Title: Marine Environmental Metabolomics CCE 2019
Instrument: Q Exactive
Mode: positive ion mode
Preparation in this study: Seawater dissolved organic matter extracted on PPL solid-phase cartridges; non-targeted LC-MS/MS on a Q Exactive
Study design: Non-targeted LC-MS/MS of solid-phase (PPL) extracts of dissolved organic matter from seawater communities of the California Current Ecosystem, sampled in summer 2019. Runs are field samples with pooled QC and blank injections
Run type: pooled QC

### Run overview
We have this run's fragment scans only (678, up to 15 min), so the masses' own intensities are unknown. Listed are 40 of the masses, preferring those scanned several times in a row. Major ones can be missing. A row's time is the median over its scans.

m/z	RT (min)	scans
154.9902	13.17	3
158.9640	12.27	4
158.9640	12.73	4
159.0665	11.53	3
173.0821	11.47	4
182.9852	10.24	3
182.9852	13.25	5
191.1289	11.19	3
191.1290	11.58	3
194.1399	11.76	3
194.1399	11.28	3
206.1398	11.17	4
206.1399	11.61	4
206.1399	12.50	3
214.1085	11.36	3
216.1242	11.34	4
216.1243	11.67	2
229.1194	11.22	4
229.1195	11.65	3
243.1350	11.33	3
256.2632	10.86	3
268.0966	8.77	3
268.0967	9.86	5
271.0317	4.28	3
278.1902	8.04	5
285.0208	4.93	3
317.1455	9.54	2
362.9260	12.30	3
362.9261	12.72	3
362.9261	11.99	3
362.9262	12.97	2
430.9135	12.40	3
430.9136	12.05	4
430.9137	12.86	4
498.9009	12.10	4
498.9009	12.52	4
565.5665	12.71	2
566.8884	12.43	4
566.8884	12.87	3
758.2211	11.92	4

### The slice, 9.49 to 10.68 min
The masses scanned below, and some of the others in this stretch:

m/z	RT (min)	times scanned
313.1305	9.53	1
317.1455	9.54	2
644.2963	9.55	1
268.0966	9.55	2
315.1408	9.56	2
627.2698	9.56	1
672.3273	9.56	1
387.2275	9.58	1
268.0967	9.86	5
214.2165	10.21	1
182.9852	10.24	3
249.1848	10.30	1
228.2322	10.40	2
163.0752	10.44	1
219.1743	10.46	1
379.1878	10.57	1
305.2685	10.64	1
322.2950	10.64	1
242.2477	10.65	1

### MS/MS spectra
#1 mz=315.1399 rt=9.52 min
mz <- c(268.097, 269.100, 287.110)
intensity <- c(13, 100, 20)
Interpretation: Precursor loses C2H4 to 287.110, C2H6O to 269.100.

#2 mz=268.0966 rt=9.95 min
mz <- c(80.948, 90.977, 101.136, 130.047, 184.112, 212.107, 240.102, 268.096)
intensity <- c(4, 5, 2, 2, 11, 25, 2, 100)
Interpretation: The ion is C16H14NO3+. Likely class: Coumarins and derivatives.
Assigned peaks:
268.096 precursor
212.107 C14H14NO+ loss of C2O2
184.112 C13H14N+ loss of C3O3

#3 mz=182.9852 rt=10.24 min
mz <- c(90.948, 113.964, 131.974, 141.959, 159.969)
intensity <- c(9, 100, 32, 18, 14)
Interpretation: Reads as inorganic or metal-containing ion.

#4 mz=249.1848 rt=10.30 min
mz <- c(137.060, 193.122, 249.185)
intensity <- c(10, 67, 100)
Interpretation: Likely 3',5'-Bis(tert-butyl)-4'-hydroxyacetophenone, CC(=O)c1cc(C(C)(C)C)c(O)c(C(C)(C)C)c1 (C16H24O2, [M+H]+).
Assigned peaks:
249.185 precursor
193.122 C12H17O2+ (*c1cc(C(C)=O)cc(C(C)(C)C)c1O)
137.060 C8H9O2+
Chance of each structure for C16H24O2 [M+H]+:
3',5'-Bis(tert-butyl)-4'-hydroxyacetophenone, CC(=O)c1cc(C(C)(C)C)c(O)c(C(C)(C)C)c1: 86%
1-(3,5-dibutyl-4-hydroxyphenyl)ethanone, CCCCc1cc(C(C)=O)cc(CCCC)c1O: 4%
none of these: 10%

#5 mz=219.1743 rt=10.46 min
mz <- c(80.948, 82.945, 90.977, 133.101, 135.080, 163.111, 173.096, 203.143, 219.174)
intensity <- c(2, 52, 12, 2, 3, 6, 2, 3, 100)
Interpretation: The ion is C15H23O+.

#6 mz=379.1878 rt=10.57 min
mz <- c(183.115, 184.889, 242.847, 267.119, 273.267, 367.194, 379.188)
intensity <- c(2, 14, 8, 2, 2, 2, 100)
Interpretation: Best ion formula, uncertain: C22H28NaO4+. This scan alone may not settle the call.

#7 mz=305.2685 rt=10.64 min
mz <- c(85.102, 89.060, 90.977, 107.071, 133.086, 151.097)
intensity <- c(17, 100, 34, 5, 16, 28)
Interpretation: [M+H]+ of C17H36O4; a weak lead is 2-[2-(2-undecoxyethoxy)ethoxy]ethanol, CCCCCCCCCCCOCCOCCOCCO or something close to it. Likely class: Organooxygen compounds.
Assigned peaks:
151.097 C6H15O4+
107.071 C4H11O3+
85.102 C6H13+
Chance of each structure for C17H36O4 [M+H]+:
2-[2-(2-undecoxyethoxy)ethoxy]ethanol, CCCCCCCCCCCOCCOCCOCCO: 44%
2-[2-[2-(8-methyldecoxy)ethoxy]ethoxy]ethanol, CCC(C)CCCCCCCOCCOCCOCCO: 4%
2-[2-[2-(2-methyldecoxy)ethoxy]ethoxy]ethanol, CCCCCCCCC(C)COCCOCCOCCO: 3%
none of these: 49%

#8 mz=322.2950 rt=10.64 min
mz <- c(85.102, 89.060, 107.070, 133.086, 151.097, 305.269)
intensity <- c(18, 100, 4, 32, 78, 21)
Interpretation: Appears at about the same time as scan 7, and together they fit one molecule, C17H36O4, as [M+H]+ there and [M+NH4]+ here. [M+NH4]+ of C17H36O4; a weak lead is 2-[2-(2-undecoxyethoxy)ethoxy]ethanol, CCCCCCCCCCCOCCOCCOCCO or something close to it. Likely class: Organooxygen compounds.
Assigned peaks:
305.269 C17H37O4+ loss of NH3
151.097 C6H15O4+
107.070 C4H11O3+
85.102 C6H13+

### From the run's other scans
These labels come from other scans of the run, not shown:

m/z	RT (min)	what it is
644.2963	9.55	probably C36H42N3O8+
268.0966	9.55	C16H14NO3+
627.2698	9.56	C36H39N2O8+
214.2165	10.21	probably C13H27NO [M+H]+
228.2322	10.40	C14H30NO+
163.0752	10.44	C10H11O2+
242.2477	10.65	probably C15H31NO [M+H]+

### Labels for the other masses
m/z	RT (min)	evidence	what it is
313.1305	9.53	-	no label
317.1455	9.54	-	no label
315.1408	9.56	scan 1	no label
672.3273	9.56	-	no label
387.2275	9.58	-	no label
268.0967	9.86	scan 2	C16H14NO3+
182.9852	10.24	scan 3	probably an inorganic or metal-containing ion
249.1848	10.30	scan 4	likely 3',5'-Bis(tert-butyl)-4'-hydroxyacetophenone, C16H24O2 [M+H]+, usually a lab contaminant
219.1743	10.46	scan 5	probably C15H23O+
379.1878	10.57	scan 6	tentatively C22H28NaO4+
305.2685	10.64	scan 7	tentatively 2-[2-(2-undecoxyethoxy)ethoxy]ethanol or an isomer, C17H36O4 [M+H]+, usually a lab contaminant
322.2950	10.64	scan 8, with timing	probably [M+NH4]+ of the molecule that gives 305.2685 (tentatively 2-[2-(2-undecoxyethoxy)ethoxy]ethanol or an isomer), usually a lab contaminant

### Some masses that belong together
- At 10.64 min, 2 masses probably come from one molecule, tentatively 2-[2-(2-undecoxyethoxy)ethoxy]ethanol or an isomer (C17H36O4), usually a lab contaminant: 305.2685 [M+H]+ and 322.2950 [M+NH4]+.